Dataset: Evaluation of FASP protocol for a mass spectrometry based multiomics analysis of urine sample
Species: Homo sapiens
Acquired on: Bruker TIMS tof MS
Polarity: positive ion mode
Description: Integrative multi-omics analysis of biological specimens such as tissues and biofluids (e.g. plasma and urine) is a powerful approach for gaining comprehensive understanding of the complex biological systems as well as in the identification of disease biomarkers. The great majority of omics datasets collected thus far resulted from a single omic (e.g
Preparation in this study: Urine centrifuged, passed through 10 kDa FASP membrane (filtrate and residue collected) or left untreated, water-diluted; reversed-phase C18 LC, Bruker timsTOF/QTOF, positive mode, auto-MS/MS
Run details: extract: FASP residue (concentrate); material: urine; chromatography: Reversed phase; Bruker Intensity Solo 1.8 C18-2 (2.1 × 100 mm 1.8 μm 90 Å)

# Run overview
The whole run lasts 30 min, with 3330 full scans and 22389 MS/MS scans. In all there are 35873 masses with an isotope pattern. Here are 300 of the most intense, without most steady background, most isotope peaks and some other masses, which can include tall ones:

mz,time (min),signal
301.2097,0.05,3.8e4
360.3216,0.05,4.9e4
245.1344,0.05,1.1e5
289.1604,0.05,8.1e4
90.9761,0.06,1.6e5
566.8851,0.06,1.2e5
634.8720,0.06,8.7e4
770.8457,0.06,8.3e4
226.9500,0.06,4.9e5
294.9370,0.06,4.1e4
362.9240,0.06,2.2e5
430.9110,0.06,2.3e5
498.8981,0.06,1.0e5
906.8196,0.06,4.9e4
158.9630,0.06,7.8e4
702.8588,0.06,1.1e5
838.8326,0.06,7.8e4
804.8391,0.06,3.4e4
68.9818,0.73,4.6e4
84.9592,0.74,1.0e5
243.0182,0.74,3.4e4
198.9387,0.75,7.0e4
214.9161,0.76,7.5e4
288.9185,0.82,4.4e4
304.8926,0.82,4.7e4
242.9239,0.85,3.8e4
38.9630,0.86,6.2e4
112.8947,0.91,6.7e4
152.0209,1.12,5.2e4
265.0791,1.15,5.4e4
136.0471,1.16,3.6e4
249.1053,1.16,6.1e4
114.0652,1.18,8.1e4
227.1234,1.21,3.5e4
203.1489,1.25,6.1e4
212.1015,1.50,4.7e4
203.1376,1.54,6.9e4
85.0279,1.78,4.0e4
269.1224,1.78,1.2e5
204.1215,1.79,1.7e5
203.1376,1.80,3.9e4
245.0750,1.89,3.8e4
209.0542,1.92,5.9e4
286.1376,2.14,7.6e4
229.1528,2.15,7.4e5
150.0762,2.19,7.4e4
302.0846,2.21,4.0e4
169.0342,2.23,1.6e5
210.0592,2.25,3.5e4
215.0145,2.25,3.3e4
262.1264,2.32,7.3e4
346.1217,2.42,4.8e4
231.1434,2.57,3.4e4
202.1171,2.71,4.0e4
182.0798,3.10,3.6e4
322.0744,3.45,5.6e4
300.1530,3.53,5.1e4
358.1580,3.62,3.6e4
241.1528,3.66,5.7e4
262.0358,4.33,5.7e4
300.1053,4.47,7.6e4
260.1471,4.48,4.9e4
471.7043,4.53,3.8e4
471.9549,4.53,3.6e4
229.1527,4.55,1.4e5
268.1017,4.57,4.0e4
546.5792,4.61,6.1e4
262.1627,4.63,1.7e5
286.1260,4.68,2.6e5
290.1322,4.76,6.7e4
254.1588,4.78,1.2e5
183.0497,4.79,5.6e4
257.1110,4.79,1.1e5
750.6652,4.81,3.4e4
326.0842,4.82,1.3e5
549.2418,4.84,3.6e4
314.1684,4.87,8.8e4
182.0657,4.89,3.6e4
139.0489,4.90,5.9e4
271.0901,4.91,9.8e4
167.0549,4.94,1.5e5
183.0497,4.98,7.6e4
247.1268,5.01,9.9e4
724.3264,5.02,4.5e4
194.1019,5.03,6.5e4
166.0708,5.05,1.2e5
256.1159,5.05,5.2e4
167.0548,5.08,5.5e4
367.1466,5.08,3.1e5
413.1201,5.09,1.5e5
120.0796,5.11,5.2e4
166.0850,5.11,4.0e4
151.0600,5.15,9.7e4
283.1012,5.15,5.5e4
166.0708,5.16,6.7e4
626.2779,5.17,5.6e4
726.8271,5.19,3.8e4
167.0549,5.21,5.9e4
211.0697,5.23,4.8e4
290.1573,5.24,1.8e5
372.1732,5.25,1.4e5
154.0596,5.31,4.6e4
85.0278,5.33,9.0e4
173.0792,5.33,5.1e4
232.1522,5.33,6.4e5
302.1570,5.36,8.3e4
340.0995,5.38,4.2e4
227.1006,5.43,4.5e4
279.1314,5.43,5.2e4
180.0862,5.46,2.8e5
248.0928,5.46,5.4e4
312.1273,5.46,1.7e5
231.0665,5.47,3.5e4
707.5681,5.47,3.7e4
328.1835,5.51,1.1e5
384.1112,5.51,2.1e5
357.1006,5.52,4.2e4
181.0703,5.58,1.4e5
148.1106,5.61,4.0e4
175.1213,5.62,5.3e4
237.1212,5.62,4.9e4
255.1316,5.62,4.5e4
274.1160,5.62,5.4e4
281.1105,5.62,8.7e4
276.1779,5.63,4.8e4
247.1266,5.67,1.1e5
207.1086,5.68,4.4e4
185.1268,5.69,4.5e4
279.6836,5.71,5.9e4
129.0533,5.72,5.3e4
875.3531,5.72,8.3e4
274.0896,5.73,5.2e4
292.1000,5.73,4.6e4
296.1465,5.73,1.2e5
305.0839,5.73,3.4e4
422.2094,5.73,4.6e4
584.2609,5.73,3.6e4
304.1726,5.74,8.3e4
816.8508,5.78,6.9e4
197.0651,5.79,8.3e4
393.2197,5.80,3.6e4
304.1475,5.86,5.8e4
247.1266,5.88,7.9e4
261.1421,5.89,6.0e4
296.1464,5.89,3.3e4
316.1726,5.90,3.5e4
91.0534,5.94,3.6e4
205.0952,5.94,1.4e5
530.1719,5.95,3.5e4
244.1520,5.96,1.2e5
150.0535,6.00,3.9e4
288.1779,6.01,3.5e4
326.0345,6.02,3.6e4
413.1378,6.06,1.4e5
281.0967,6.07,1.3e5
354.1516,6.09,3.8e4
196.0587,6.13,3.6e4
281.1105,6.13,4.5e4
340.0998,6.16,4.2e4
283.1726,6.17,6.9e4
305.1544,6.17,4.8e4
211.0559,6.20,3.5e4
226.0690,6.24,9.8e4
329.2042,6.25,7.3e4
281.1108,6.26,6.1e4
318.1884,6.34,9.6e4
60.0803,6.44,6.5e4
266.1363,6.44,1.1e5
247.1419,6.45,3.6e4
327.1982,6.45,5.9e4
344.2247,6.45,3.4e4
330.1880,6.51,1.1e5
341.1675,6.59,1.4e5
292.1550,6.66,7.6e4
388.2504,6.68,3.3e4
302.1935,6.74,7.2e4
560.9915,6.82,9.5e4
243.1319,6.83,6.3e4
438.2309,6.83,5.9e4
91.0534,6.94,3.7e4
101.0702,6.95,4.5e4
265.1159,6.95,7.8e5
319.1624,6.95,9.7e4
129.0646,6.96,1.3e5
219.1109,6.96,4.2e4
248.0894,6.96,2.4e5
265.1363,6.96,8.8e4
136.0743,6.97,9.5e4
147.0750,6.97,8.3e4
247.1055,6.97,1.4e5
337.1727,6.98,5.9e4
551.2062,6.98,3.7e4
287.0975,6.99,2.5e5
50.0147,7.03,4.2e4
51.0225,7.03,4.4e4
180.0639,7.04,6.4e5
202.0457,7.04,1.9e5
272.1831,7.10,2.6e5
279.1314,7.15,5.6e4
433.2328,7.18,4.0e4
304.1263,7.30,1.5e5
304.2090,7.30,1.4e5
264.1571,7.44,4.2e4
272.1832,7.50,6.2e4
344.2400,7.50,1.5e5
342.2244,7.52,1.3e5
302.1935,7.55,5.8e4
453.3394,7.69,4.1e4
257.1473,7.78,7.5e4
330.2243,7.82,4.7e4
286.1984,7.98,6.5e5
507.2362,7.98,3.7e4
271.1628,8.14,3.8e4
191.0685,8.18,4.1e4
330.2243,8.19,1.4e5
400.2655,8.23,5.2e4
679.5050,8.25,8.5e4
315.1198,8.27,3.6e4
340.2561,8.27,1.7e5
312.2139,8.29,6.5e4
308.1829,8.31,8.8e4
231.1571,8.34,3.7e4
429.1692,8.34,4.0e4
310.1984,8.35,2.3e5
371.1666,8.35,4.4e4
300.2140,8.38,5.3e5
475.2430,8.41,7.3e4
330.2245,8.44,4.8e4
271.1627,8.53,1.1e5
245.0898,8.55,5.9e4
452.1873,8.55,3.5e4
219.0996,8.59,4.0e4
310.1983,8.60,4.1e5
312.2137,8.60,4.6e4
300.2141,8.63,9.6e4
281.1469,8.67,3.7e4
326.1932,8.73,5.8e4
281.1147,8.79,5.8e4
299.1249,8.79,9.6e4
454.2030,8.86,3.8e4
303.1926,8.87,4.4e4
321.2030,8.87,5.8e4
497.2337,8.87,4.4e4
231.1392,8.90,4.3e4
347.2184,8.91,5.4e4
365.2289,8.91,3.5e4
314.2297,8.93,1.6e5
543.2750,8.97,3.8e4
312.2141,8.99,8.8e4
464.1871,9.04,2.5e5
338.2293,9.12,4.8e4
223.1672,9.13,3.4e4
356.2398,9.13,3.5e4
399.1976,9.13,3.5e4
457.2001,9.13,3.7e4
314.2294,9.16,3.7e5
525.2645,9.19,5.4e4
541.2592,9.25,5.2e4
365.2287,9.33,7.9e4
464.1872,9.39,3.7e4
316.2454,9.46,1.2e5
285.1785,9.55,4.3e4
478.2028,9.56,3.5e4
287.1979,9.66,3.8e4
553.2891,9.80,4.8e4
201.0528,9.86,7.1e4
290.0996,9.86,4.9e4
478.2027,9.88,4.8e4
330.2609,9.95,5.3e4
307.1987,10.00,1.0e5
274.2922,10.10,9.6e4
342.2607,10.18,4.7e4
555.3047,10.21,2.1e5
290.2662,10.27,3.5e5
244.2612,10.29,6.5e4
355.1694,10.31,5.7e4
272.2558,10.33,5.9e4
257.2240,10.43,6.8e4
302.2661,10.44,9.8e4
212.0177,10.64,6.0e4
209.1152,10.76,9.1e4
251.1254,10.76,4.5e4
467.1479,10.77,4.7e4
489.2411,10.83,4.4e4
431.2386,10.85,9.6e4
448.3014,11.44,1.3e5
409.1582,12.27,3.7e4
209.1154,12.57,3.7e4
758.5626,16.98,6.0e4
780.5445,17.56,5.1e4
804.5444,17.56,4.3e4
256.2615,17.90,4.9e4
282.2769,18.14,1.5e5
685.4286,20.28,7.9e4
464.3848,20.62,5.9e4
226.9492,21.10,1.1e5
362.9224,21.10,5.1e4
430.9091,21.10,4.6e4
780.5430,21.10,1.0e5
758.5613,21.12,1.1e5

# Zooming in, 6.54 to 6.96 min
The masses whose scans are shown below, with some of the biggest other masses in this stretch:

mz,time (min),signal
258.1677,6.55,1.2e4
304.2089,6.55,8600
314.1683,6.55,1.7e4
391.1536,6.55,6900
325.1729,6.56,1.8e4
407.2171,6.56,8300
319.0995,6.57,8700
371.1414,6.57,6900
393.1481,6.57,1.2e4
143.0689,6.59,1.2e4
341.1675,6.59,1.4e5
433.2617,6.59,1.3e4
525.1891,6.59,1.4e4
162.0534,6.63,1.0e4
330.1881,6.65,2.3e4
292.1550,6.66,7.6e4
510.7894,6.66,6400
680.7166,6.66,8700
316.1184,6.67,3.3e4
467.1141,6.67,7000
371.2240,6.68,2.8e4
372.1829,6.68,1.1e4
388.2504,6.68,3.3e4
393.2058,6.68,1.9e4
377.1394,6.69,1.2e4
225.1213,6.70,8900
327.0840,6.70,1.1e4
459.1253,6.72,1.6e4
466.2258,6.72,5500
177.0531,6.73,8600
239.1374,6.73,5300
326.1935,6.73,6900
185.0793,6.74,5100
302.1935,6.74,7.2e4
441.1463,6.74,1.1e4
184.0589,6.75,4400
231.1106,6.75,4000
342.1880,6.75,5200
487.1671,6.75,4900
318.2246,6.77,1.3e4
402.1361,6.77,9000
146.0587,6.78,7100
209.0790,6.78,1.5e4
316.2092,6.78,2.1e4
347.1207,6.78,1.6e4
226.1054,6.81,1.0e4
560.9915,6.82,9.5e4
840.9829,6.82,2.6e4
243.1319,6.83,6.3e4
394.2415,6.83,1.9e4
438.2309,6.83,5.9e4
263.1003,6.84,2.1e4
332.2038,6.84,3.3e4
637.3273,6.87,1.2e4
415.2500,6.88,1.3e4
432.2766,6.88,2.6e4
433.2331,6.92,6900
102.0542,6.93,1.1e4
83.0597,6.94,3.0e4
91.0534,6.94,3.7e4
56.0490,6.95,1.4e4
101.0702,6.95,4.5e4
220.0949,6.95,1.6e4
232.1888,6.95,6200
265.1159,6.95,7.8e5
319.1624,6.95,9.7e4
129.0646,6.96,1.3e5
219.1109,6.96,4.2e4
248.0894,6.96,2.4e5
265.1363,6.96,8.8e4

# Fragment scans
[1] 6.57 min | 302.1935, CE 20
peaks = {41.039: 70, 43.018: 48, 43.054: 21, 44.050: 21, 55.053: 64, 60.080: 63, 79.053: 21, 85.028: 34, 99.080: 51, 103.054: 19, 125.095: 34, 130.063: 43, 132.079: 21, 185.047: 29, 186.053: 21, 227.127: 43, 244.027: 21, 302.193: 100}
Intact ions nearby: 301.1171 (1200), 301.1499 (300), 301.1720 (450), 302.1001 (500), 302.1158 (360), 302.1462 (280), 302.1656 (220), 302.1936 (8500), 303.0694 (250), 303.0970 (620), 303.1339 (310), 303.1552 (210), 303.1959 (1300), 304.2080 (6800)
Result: acylcarnitine; CAR 8:1;O; C15H27NO5; [M+H]+. Only the carbons, unsaturation and extra oxygens of the chain are known.
Peak formulas, by exact mass:
  m/z 302.193 C15H28NO5+ (precursor)
  m/z 227.127 C12H19O4+ (loss of C3H9NO)
  m/z 125.095 C8H13O+ (loss of C7H15NO4)
  m/z 103.054 C8H7+
  m/z 99.080 C6H11O+
  m/z 85.028 C4H5O2+
  m/z 79.053 C6H7+
  m/z 60.080 C3H10N+
  m/z 55.053 C4H7+
  m/z 44.050 C2H6N+
  m/z 43.054 C3H7+
  m/z 43.018 C2H3O+
  m/z 41.039 C3H5+

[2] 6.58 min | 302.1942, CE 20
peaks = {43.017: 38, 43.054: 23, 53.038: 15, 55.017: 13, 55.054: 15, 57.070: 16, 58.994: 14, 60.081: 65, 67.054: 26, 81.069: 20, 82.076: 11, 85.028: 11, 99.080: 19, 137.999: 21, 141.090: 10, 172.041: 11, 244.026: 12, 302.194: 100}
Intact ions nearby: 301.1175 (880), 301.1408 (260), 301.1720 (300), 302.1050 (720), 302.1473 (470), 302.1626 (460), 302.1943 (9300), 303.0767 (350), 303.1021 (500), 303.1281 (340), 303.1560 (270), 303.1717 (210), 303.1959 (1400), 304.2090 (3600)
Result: Ion C15H28NO5+, likely [M+H]+ of C15H27NO5; structure open. A better scan would help confirm this. (p = 0.76).
Peak formulas, by exact mass:
  m/z 302.194 C15H28NO5+ (precursor)
  m/z 141.090 C8H13O2+ (loss of C7H15NO3)
  m/z 99.080 C6H11O+
  m/z 85.028 C4H5O2+
  m/z 81.069 C6H9+
  m/z 67.054 C5H7+
  m/z 60.081 C3H10N+
  m/z 57.070 C4H9+
  m/z 55.054 C4H7+
  m/z 55.017 C3H3O+
  m/z 53.038 C4H5+
  m/z 43.054 C3H7+
  m/z 43.017 C2H3O+

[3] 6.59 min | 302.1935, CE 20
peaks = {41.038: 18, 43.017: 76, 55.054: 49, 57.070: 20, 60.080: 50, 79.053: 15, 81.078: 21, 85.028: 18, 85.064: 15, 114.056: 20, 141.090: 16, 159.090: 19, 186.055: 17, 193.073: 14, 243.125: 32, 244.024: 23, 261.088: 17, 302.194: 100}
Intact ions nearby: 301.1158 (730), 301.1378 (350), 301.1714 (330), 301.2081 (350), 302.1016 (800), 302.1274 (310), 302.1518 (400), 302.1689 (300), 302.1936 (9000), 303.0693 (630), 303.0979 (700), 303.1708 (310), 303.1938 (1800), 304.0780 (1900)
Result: Tentative composition C15H28NO5+. (p = 0.69).
Peak formulas, by exact mass:
  m/z 302.194 C15H28NO5+ (precursor)
  m/z 141.090 C8H13O2+ (loss of C7H15NO3)
  m/z 85.064 C5H9O+
  m/z 85.028 C4H5O2+
  m/z 79.053 C6H7+
  m/z 60.080 C3H10N+
  m/z 57.070 C4H9+
  m/z 55.054 C4H7+
  m/z 43.017 C2H3O+
  m/z 41.038 C3H5+

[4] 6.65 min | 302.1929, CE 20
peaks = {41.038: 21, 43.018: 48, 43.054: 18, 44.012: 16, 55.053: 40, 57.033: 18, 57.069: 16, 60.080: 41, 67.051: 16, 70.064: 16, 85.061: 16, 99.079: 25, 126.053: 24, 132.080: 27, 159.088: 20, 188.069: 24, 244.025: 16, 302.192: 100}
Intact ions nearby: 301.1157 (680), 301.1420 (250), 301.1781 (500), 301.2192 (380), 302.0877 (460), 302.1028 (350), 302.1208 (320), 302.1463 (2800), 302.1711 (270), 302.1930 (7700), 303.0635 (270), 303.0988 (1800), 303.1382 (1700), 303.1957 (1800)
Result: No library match. Ranked ion formulas (unconfirmed): C15H28NO5+, score 0.43. Fragments with one fitting formula: 132.080 C9H10N+, 70.064 C4H8N+, 60.080 C3H10N+, 57.069 C4H9+, 57.033 C3H5O+, 55.053 C4H7+, 43.054 C3H7+, 43.018 C2H3O+.

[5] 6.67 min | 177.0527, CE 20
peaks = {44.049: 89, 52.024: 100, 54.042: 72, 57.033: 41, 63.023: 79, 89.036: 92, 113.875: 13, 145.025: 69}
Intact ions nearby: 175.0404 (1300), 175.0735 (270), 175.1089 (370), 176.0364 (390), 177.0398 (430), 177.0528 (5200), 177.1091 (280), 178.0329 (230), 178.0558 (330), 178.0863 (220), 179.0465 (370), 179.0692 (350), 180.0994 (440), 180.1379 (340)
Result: Tentative composition C10H9O3+. A better scan would help confirm this. Some main peaks are unassigned, so the spectrum may be mixed.

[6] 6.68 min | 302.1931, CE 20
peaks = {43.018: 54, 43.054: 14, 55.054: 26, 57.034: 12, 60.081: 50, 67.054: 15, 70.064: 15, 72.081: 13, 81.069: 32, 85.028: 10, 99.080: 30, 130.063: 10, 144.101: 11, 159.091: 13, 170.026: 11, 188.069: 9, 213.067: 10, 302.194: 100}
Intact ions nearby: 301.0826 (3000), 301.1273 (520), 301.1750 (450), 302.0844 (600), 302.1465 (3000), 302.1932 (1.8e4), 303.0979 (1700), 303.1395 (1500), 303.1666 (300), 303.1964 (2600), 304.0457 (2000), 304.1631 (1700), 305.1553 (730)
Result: Ion C15H28NO5+, likely [M+H]+ of C15H27NO5; structure open. (p = 0.80).
Peak formulas, by exact mass:
  m/z 302.194 C15H28NO5+ (precursor)
  m/z 144.101 C7H14NO2+ (loss of C8H14O3)
  m/z 130.063 C9H8N+
  m/z 99.080 C6H11O+
  m/z 85.028 C4H5O2+
  m/z 81.069 C6H9+
  m/z 72.081 C4H10N+
  m/z 70.064 C4H8N+
  m/z 67.054 C5H7+
  m/z 60.081 C3H10N+
  m/z 57.034 C3H5O+
  m/z 55.054 C4H7+
  m/z 43.054 C3H7+
  m/z 43.018 C2H3O+

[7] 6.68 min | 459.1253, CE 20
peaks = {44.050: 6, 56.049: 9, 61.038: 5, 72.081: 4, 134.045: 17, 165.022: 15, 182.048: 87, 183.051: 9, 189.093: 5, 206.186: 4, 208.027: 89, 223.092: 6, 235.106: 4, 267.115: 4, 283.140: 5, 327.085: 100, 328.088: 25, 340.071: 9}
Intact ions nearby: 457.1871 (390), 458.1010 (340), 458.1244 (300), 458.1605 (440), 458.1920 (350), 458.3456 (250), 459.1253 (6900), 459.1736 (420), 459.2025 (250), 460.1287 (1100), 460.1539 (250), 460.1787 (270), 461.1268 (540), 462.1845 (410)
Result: [M+H]+ of C16H22N6O8S, probably CSc1nc(NC(=O)NC(C(=O)O)C(C)O)c2ncn(C3OC(CO)C(O)C3O)c2n1. (p = 0.70). Class: Purine nucleosides.
Peak formulas, by exact mass:
  m/z 327.085 C11H15N6O4S+ (piece *n1cnc2c(NC(=O)NC(C(=O)O)C(C)O)nc(SC)nc21)
  m/z 267.115 C13H19N2O2S+ (loss of C3H4N4O6)
  m/z 235.106 C12H15N2O3+
  m/z 223.092 C8H11N6O2+
  m/z 208.027 C7H6N5OS+
  m/z 189.093 C9H17O2S+
  m/z 165.022 C6H5N4S+
  m/z 134.045 C5H4N5+
  m/z 56.049 C3H6N+
  m/z 44.050 C2H6N+
Candidates for C16H22N6O8S [M+H]+, with the chance of each:
  CSc1nc(NC(=O)NC(C(=O)O)C(C)O)c2ncn(C3OC(CO)C(O)C3O)c2n1 0.70
  none of these 0.30

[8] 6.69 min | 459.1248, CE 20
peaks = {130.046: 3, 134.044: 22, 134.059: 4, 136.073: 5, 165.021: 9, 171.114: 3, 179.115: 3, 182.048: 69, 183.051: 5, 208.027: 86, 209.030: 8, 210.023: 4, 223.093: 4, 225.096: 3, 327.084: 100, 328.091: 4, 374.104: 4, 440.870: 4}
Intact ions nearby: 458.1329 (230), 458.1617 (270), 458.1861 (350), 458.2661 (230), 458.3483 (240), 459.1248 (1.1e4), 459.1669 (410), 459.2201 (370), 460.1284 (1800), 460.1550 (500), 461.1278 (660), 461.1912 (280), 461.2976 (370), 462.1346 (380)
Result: [M+H]+ of C16H22N6O8S, probably CSc1nc(NC(=O)NC(C(=O)O)C(C)O)c2ncn(C3OC(CO)C(O)C3O)c2n1. (p = 0.71). Class: Purine nucleosides.
Peak formulas, by exact mass:
  m/z 327.084 C11H15N6O4S+ (piece *n1cnc2c(NC(=O)NC(C(=O)O)C(C)O)nc(SC)nc21)
  m/z 165.021 C5H9O4S+
Candidates for C16H22N6O8S [M+H]+, with the chance of each:
  CSc1nc(NC(=O)NC(C(=O)O)C(C)O)c2ncn(C3OC(CO)C(O)C3O)c2n1 0.71
  none of these 0.29

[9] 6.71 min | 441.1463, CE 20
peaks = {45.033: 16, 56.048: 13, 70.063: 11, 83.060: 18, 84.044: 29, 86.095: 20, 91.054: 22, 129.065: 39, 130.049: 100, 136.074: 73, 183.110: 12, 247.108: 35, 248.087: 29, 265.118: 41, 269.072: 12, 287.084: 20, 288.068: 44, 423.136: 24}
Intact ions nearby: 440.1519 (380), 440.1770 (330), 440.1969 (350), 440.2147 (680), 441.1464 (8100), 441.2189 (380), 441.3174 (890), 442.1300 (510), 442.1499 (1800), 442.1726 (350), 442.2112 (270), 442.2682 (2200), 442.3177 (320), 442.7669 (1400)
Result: Tentative composition C19H25N2O10+. (p = 0.57). Class: Carboxylic acids and derivatives.
Peak formulas, by exact mass:
  m/z 423.136 C19H23N2O9+ (loss of H2O)
  m/z 136.074 C8H10NO+
  m/z 130.049 C5H8NO3+
  m/z 129.065 C5H9N2O2+
  m/z 91.054 C7H7+
  m/z 86.095 C5H12N+
  m/z 84.044 C4H6NO+
  m/z 83.060 C4H7N2+
  m/z 56.048 C3H6N+
  m/z 45.033 C2H5O+

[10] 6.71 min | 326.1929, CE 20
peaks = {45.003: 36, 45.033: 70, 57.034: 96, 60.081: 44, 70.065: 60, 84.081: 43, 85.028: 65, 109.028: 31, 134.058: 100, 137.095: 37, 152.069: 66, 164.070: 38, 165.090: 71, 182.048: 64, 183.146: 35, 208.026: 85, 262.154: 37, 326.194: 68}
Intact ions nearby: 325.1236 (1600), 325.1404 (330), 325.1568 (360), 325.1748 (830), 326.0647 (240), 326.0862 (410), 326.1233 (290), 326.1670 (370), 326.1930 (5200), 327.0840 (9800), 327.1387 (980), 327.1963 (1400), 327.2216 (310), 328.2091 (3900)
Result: Lipid: CAR 10:3;O (C17H27NO5, [M+H]+). The places of the oxygens and of any double bond are not determined.
Peak formulas, by exact mass:
  m/z 326.194 C17H28NO5+ (precursor)
  m/z 262.154 C16H22O3+•
  m/z 165.090 C10H13O2+ (loss of C7H15NO3)
  m/z 164.070 C9H10NO2+ (loss of C8H18O3)
  m/z 152.069 C8H10NO2+ (loss of C9H18O3)
  m/z 137.095 C9H13O+ (loss of C8H15NO4)
  m/z 134.058 C8H8NO+ (loss of C9H20O4)
  m/z 109.028 C6H5O2+
  m/z 85.028 C4H5O2+
  m/z 84.081 C5H10N+
  m/z 70.065 C4H8N+
  m/z 60.081 C3H10N+
  m/z 57.034 C3H5O+
  m/z 45.033 C2H5O+

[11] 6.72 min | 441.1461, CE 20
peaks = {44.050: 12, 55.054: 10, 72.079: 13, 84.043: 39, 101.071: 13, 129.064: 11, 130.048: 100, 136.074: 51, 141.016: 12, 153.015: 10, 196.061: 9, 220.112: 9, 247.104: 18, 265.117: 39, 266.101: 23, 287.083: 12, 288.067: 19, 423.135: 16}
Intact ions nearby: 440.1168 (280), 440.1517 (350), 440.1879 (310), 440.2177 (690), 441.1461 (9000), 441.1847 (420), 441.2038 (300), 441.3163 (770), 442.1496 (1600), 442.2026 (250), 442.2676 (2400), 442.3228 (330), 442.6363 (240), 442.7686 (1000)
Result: Ion C19H25N2O10+, likely [M+H]+ of C19H24N2O10; structure open. (p = 0.90). Class: Carboxylic acids and derivatives.
Peak formulas, by exact mass:
  m/z 266.101 C13H16NO5+ (loss of C6H9NO5)
  m/z 265.117 C13H17N2O4+ (loss of C6H8O6)
  m/z 136.074 C8H10NO+
  m/z 130.048 C5H8NO3+
  m/z 101.071 C4H9N2O+
  m/z 84.043 C4H6NO+
  m/z 55.054 C4H7+
  m/z 44.050 C2H6N+
Candidates for C19H24N2O10 [M+H]+, with the chance of each:
  NC(=O)CCC(NC(=O)Cc1ccccc1)C(=O)OC1OC(C(=O)O)C(O)C(O)C1O (in silico) 0.13
  none of these 0.87

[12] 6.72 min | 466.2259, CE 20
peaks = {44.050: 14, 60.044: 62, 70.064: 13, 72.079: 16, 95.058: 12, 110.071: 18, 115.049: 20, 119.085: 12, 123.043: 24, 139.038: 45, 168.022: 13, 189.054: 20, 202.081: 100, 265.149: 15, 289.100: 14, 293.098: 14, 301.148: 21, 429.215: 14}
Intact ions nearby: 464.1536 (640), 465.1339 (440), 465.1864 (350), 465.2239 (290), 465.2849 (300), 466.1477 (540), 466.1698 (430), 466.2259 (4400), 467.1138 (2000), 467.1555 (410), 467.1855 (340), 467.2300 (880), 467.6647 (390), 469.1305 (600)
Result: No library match. No formula scored well. Fragments with one fitting formula: 139.038 C7H7O3+, 123.043 C7H7O2+, 119.085 C9H11+, 115.049 C4H7N2O2+, 110.071 C5H8N3+, 70.064 C4H8N+, 60.044 C2H6NO+.

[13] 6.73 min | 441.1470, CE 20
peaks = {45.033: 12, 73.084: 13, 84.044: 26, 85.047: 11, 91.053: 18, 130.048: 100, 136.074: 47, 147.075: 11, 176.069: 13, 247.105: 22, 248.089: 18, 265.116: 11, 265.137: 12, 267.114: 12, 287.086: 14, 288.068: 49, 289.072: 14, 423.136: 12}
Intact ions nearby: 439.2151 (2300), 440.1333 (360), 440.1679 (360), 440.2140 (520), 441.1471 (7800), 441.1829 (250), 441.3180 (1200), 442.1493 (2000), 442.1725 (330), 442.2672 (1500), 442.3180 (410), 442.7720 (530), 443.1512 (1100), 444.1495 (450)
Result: Ion C19H25N2O10+, likely [M+H]+ of C19H24N2O10; structure open. (p = 0.91). Class: Carboxylic acids and derivatives. A better scan would help confirm this.
Peak formulas, by exact mass:
  m/z 423.136 C19H23N2O9+ (loss of H2O)
  m/z 288.068 C11H14NO8+ (loss of C8H11NO2)
  m/z 287.086 C11H15N2O7+ (loss of C8H10O3)
  m/z 265.116 C13H17N2O4+ (loss of C6H8O6)
  m/z 247.105 C13H15N2O3+ (loss of C6H10O7)
  m/z 176.069 C10H10NO2+
  m/z 147.075 C5H11N2O3+
  m/z 136.074 C8H10NO+
  m/z 130.048 C5H8NO3+
  m/z 91.053 C7H7+
  m/z 84.044 C4H6NO+
  m/z 45.033 C2H5O+
Candidates for C19H24N2O10 [M+H]+, with the chance of each:
  NC(=O)CCC(NC(=O)Cc1ccccc1)C(=O)OC1OC(C(=O)O)C(O)C(O)C1O (in silico) 0.12
  none of these 0.88

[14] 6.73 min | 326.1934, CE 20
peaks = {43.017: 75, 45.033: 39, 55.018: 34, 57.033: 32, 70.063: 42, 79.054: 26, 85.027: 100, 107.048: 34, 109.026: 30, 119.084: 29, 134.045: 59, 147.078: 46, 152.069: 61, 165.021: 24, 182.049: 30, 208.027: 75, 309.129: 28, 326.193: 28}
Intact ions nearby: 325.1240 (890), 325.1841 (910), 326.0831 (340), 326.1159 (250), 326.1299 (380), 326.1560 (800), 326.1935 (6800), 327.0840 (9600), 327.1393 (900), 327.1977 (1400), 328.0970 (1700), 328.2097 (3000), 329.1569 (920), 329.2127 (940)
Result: Lipid: CAR 10:3;O (C17H27NO5, [M+H]+).
Peak formulas, by exact mass:
  m/z 326.193 C17H28NO5+ (precursor)
  m/z 152.069 C8H10NO2+ (loss of C9H18O3)
  m/z 134.045 C4H8NO4+ (loss of C13H20O)
  m/z 119.084 C9H11+
  m/z 107.048 C7H7O+
  m/z 85.027 C4H5O2+
  m/z 79.054 C6H7+
  m/z 57.033 C3H5O+
  m/z 55.018 C3H3O+
  m/z 45.033 C2H5O+
  m/z 43.017 C2H3O+

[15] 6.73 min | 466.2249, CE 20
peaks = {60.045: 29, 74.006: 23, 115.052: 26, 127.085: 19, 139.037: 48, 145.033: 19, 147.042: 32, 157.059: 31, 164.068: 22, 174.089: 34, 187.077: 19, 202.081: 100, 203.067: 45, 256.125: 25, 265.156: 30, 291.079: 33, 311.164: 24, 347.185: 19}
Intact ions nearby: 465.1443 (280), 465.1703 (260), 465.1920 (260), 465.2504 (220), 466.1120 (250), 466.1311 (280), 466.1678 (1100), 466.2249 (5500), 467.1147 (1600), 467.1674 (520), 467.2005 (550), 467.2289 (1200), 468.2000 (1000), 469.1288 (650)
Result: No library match. No formula scored well. Fragments with one fitting formula: 157.059 C6H9N2O3+, 139.037 C7H7O3+.

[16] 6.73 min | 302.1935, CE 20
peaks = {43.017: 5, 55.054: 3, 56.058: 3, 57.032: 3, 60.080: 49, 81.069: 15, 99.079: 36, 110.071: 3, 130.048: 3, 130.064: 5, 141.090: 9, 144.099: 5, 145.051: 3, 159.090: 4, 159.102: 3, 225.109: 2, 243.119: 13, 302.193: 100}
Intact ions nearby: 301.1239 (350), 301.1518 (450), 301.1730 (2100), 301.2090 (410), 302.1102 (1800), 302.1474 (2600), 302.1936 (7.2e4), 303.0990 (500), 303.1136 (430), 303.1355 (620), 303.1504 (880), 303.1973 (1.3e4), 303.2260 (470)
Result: Tentative composition C15H28NO5+. (p = 0.69).
Peak formulas, by exact mass:
  m/z 302.193 C15H28NO5+ (precursor)
  m/z 141.090 C8H13O2+ (loss of C7H15NO3)
  m/z 130.064 C9H8N+
  m/z 130.048 C5H8NO3+ (loss of C10H20O2)
  m/z 99.079 C6H11O+
  m/z 81.069 C6H9+
  m/z 60.080 C3H10N+
  m/z 57.032 C3H5O+
  m/z 55.054 C4H7+
  m/z 43.017 C2H3O+

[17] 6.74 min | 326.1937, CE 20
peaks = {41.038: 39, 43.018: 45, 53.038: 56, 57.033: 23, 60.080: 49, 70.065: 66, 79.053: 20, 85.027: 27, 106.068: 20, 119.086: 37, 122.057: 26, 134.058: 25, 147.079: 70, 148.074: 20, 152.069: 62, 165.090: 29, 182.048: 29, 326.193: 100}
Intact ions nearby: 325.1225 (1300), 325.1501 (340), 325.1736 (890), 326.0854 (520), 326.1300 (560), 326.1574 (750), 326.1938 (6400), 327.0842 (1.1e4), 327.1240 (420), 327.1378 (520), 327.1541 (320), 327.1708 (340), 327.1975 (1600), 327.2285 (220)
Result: Tentative composition C17H28NO5+. The call may need more than this one scan. (p = 0.58).
Peak formulas, by exact mass:
  m/z 326.193 C17H28NO5+ (precursor)
  m/z 165.090 C10H13O2+ (loss of C7H15NO3)
  m/z 152.069 C8H10NO2+ (loss of C9H18O3)
  m/z 148.074 C9H10NO+ (loss of C8H18O4)
  m/z 147.079 C10H11O+ (loss of C7H17NO4)
  m/z 119.086 C9H11+
  m/z 85.027 C4H5O2+
  m/z 79.053 C6H7+
  m/z 70.065 C4H8N+
  m/z 60.080 C3H10N+
  m/z 57.033 C3H5O+
  m/z 53.038 C4H5+
  m/z 43.018 C2H3O+
  m/z 41.038 C3H5+

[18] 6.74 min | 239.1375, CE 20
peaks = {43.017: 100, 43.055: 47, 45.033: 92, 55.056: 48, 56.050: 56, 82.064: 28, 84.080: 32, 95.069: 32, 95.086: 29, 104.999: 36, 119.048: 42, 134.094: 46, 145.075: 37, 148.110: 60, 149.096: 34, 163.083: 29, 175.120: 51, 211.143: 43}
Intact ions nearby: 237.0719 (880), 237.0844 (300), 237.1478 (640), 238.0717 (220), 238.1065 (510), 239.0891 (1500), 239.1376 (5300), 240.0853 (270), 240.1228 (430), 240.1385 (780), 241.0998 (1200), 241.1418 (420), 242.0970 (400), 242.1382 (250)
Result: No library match. No formula scored well. Precursor loses CO to 211.143. Fragments with one fitting formula: 149.096 C10H13O+, 84.080 C5H10N+, 82.064 C5H8N+, 56.050 C3H6N+, 45.033 C2H5O+, 43.017 C2H3O+.

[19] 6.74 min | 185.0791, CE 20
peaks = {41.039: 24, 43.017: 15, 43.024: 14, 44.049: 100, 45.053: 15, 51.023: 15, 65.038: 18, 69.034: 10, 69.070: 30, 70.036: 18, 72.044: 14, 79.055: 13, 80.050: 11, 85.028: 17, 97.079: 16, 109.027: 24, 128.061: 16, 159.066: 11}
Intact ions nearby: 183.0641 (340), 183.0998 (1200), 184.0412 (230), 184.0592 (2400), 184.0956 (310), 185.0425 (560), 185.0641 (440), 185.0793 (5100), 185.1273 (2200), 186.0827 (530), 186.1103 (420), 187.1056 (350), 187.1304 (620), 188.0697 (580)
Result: Tentative composition C9H13O4+. Some main peaks are unassigned, so the spectrum may be mixed.

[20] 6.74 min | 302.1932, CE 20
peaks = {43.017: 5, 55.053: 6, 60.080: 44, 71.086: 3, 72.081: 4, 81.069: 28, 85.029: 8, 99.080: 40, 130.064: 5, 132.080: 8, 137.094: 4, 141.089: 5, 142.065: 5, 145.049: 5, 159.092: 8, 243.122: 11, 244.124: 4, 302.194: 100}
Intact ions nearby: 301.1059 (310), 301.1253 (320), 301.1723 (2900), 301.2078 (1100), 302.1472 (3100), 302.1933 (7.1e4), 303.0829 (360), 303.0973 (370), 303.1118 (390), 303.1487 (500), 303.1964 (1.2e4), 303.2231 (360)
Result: Ion C15H28NO5+, likely [M+H]+ of C15H27NO5; structure open. (p = 0.78).
Peak formulas, by exact mass:
  m/z 302.194 C15H28NO5+ (precursor)
  m/z 145.049 C6H9O4+ (loss of C9H19NO)
  m/z 142.065 C10H8N+
  m/z 141.089 C8H13O2+ (loss of C7H15NO3)
  m/z 132.080 C9H10N+
  m/z 130.064 C9H8N+
  m/z 99.080 C6H11O+
  m/z 81.069 C6H9+
  m/z 72.081 C4H10N+
  m/z 71.086 C5H11+
  m/z 60.080 C3H10N+
  m/z 55.053 C4H7+
  m/z 43.017 C2H3O+

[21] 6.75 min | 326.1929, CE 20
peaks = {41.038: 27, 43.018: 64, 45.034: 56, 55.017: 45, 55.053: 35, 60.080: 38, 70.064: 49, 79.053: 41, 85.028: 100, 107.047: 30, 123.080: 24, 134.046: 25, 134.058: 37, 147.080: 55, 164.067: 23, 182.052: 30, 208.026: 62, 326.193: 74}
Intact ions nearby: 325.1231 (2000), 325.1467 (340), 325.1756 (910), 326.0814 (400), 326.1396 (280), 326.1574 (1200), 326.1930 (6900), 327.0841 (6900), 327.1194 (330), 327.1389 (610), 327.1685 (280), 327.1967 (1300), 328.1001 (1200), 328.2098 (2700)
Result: Level 3: CAR 10:3;O | C17H27NO5 | [M+H]+.
Peak formulas, by exact mass:
  m/z 326.193 C17H28NO5+ (precursor)
  m/z 147.080 C10H11O+ (loss of C7H17NO4)
  m/z 123.080 C8H11O+
  m/z 85.028 C4H5O2+
  m/z 79.053 C6H7+
  m/z 70.064 C4H8N+
  m/z 60.080 C3H10N+
  m/z 55.053 C4H7+
  m/z 55.017 C3H3O+
  m/z 43.018 C2H3O+
  m/z 41.038 C3H5+

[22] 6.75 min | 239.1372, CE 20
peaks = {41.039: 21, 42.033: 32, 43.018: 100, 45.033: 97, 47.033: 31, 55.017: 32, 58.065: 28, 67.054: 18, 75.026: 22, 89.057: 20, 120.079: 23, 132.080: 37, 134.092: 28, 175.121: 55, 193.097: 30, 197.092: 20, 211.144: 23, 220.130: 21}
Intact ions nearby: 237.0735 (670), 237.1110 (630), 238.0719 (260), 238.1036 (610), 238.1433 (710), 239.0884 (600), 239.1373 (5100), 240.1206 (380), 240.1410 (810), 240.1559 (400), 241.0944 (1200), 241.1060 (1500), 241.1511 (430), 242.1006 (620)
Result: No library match. No formula scored well. Precursor loses CO to 211.144, C2H6O to 193.097. Fragments with one fitting formula: 132.080 C9H10N+, 67.054 C5H7+, 58.065 C3H8N+, 55.017 C3H3O+, 45.033 C2H5O+, 43.018 C2H3O+.

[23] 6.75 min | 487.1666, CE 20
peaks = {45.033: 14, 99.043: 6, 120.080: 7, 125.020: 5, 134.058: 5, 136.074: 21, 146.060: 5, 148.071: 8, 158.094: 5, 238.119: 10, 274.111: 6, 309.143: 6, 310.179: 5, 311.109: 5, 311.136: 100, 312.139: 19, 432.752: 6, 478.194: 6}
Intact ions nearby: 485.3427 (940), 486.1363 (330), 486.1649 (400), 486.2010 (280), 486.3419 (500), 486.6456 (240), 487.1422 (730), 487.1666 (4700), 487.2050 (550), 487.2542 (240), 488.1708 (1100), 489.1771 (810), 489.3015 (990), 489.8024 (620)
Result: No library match. No formula scored well. Fragments with one fitting formula: 136.074 C8H10NO+, 120.080 C8H10N+, 99.043 C5H7O2+, 45.033 C2H5O+.

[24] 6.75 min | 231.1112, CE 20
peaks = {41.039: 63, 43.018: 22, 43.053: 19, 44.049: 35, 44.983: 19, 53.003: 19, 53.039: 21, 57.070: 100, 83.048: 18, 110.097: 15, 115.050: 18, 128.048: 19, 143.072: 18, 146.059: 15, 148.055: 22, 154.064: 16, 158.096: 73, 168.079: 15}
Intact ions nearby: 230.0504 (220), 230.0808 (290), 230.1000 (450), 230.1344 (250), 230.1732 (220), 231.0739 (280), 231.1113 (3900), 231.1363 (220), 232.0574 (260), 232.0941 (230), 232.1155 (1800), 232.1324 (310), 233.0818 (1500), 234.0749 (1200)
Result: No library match. No formula scored well. Fragments with one fitting formula: 154.064 C11H8N+, 128.048 C9H6N+, 83.048 C5H7O+, 53.039 C4H5+, 44.049 C2H6N+, 43.053 C3H7+, 43.018 C2H3O+, 41.039 C3H5+.

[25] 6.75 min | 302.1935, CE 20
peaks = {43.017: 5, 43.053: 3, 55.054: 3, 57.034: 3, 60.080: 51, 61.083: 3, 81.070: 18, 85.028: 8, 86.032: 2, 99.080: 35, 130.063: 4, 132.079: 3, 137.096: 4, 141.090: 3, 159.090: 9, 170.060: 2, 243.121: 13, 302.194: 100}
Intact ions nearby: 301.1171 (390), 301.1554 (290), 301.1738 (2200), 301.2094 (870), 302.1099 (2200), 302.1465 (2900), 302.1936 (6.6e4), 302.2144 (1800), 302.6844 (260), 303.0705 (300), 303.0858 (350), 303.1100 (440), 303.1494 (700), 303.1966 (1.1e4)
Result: Ion C15H28NO5+, likely [M+H]+ of C15H27NO5; structure open. (p = 0.80).
Peak formulas, by exact mass:
  m/z 302.194 C15H28NO5+ (precursor)
  m/z 243.121 C12H19O5+ (loss of C3H9N)
  m/z 141.090 C8H13O2+ (loss of C7H15NO3)
  m/z 137.096 C9H13O+ (loss of C6H15NO4)
  m/z 132.079 C9H10N+
  m/z 130.063 C9H8N+
  m/z 99.080 C6H11O+
  m/z 85.028 C4H5O2+
  m/z 81.070 C6H9+
  m/z 60.080 C3H10N+
  m/z 57.034 C3H5O+
  m/z 55.054 C4H7+
  m/z 43.053 C3H7+
  m/z 43.017 C2H3O+

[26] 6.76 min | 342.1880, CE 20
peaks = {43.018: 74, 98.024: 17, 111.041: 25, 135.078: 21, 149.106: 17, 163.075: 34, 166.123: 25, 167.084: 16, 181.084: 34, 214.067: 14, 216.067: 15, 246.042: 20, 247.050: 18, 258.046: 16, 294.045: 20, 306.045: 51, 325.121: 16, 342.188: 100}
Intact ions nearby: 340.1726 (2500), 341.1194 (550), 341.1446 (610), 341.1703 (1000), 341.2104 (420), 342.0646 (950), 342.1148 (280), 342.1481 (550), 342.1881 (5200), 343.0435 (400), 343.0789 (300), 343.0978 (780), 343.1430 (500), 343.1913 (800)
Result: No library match. No formula scored well. Fragments with one fitting formula: 43.018 C2H3O+.

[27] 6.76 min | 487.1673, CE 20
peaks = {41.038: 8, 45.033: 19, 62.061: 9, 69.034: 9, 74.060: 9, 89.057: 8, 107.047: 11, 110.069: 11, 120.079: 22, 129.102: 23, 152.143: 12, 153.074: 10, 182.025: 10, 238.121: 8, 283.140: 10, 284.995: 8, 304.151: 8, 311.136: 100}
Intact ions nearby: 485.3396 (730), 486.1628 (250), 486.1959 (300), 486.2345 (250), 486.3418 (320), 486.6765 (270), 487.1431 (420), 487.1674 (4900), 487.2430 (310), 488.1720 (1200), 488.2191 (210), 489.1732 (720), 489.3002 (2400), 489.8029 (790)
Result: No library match. No formula scored well. Fragments with one fitting formula: 152.143 C10H18N+, 74.060 C3H8NO+, 45.033 C2H5O+, 41.038 C3H5+.

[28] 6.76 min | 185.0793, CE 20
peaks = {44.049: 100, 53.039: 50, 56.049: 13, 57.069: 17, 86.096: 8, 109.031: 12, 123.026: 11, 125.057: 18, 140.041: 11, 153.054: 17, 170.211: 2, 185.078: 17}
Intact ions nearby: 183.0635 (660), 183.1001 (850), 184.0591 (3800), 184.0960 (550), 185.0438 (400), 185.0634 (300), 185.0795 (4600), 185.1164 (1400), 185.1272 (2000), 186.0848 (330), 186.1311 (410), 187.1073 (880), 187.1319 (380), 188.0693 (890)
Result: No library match. No formula scored well. Precursor loses C5H8O4 to 53.039. Fragments with one fitting formula: 153.054 C8H9O3+, 57.069 C4H9+, 53.039 C4H5+, 44.049 C2H6N+. The spectrum may be mixed.

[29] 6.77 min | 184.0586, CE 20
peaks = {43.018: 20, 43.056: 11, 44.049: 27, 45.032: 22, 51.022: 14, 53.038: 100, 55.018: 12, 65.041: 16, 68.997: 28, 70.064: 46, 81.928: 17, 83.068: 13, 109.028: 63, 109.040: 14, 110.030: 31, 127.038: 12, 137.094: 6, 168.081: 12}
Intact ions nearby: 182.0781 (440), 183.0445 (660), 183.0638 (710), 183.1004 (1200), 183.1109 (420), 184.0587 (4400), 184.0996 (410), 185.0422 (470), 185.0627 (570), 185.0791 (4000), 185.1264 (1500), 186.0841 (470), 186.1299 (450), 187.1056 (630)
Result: Ion formula C8H10NO4+; adduct and structure open. (p = 0.94).
Peak formulas, by exact mass:
  m/z 127.038 C6H7O3+ (loss of C2H3NO)
  m/z 109.028 C6H5O2+ (loss of C2H5NO2)
  m/z 70.064 C4H8N+ (loss of C4H2O4)
  m/z 68.997 C3HO2+ (loss of C5H9NO2)
  m/z 55.018 C3H3O+ (loss of C5H7NO3)
  m/z 53.038 C4H5+ (loss of C4H5NO4)
  m/z 51.022 C4H3+ (loss of C4H7NO4)
  m/z 45.032 C2H5O+ (loss of C6H5NO3)
  m/z 44.049 C2H6N+ (loss of C6H4O4)
  m/z 43.018 C2H3O+ (loss of C6H7NO3)
Candidates for C8H9NO4 [M+H]+, with the chance of each:
  2-[(5-methylfuran-2-carbonyl)amino]acetic acid, Cc1ccc(C(=O)NCC(=O)O)o1 0.17
  2-[(2-methylfuran-3-carbonyl)amino]acetic acid, Cc1occc1C(=O)NCC(=O)O 0.08
  none of these 0.75

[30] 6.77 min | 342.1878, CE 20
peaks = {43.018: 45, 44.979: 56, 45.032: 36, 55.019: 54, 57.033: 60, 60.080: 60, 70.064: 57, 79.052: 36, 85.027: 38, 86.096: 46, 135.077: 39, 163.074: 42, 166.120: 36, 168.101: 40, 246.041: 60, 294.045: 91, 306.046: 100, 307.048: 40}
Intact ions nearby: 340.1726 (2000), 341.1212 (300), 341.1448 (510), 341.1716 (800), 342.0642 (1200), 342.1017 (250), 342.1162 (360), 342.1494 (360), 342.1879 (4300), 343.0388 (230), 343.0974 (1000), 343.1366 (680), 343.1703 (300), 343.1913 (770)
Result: Tentative composition C17H28NO6+.

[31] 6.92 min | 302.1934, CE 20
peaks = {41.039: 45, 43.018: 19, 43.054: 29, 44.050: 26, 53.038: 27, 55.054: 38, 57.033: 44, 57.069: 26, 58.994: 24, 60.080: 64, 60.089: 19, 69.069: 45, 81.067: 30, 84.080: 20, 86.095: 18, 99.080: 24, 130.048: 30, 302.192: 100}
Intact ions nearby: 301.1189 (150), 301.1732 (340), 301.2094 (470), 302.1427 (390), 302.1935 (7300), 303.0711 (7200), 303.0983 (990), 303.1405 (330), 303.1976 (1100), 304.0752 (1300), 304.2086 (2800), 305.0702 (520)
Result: Tentative composition C15H28NO5+. (p = 0.81).
Peak formulas, by exact mass:
  m/z 302.192 C15H28NO5+ (precursor)
  m/z 130.048 C5H8NO3+ (loss of C10H20O2)
  m/z 99.080 C6H11O+
  m/z 86.095 C5H12N+
  m/z 84.080 C5H10N+
  m/z 69.069 C5H9+
  m/z 60.080 C3H10N+
  m/z 57.069 C4H9+
  m/z 57.033 C3H5O+
  m/z 55.054 C4H7+
  m/z 53.038 C4H5+
  m/z 44.050 C2H6N+
  m/z 43.054 C3H7+
  m/z 43.018 C2H3O+
  m/z 41.039 C3H5+

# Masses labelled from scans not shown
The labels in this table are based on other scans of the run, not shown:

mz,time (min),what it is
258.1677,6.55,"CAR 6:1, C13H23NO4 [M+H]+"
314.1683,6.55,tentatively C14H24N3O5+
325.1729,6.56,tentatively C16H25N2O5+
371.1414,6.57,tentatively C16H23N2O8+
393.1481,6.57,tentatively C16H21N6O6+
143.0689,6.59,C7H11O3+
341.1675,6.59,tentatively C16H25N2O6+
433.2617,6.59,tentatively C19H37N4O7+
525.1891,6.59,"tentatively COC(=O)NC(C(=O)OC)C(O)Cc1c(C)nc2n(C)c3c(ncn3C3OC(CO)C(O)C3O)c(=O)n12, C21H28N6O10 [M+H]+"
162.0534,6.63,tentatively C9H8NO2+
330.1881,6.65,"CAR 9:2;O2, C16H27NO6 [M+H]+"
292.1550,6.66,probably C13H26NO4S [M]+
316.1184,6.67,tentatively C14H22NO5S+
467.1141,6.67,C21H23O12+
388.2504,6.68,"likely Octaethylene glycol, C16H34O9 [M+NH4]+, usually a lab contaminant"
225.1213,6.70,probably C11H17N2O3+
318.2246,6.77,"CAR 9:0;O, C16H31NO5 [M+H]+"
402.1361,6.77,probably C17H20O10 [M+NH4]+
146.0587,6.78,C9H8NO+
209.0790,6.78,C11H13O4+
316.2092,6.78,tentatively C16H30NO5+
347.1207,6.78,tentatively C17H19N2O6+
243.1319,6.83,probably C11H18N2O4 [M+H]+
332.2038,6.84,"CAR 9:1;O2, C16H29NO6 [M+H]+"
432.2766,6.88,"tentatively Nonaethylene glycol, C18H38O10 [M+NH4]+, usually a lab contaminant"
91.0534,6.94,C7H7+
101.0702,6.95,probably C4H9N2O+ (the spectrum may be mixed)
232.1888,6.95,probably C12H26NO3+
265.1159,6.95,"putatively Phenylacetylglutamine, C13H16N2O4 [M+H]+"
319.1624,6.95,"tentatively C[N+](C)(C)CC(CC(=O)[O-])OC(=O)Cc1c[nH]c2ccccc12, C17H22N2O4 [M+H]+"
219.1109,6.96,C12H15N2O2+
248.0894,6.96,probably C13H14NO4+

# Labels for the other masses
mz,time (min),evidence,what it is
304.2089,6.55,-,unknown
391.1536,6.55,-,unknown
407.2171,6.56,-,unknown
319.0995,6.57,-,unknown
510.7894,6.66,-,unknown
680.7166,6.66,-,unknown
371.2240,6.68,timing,"probably [M+H]+ of the molecule that gives 388.2504 (likely Octaethylene glycol), usually a lab contaminant"
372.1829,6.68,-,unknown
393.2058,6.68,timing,"probably [M+Na]+ of the molecule that gives 388.2504 (likely Octaethylene glycol), usually a lab contaminant"
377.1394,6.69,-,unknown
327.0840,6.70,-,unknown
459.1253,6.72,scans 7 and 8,"likely CSc1nc(NC(=O)NC(C(=O)O)C(C)O)c2ncn(C3OC(CO)C(O)C3O)c2n1, C16H22N6O8S [M+H]+"
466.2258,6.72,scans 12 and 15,unknown
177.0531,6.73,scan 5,tentatively C10H9O3+ (the spectrum may be mixed)
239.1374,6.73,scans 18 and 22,unknown
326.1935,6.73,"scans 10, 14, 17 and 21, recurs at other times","CAR 10:3;O, C17H27NO5 [M+H]+ (perhaps background, or a peak's tail)"
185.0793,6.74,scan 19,tentatively C9H13O4+ (the spectrum may be mixed)
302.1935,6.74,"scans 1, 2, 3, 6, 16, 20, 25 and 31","CAR 8:1;O, C15H27NO5 [M+H]+"
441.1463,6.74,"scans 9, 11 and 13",probably C19H24N2O10 [M+H]+
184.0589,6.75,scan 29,C8H10NO4+
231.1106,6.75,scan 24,unknown
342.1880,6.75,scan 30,tentatively C17H28NO6+
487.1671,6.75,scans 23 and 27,unknown
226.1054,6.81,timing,probably [M+H-NH3]+ of the molecule that gives 243.1319 (C11H18N2O4)
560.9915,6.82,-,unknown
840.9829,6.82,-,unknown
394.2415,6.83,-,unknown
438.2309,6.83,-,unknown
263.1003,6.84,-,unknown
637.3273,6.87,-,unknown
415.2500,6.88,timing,"probably [M+H]+ of the molecule that gives 432.2766 (tentatively Nonaethylene glycol), usually a lab contaminant"
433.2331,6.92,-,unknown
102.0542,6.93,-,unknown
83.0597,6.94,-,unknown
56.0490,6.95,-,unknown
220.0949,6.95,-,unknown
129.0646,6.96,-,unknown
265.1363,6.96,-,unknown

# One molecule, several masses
- At 6.68 min, 3 masses probably come from one molecule, likely Octaethylene glycol (C16H34O9), usually a lab contaminant: 388.2504 [M+NH4]+, 371.2240 [M+H]+ and 393.2058 [M+Na]+.
- At 6.83 min, 2 masses probably come from one molecule, C11H18N2O4: 243.1319 [M+H]+ and 226.1054 [M+H-NH3]+.
- At 6.88 min, 2 masses probably come from one molecule, tentatively Nonaethylene glycol (C18H38O10), usually a lab contaminant: 432.2766 [M+NH4]+ and 415.2500 [M+H]+.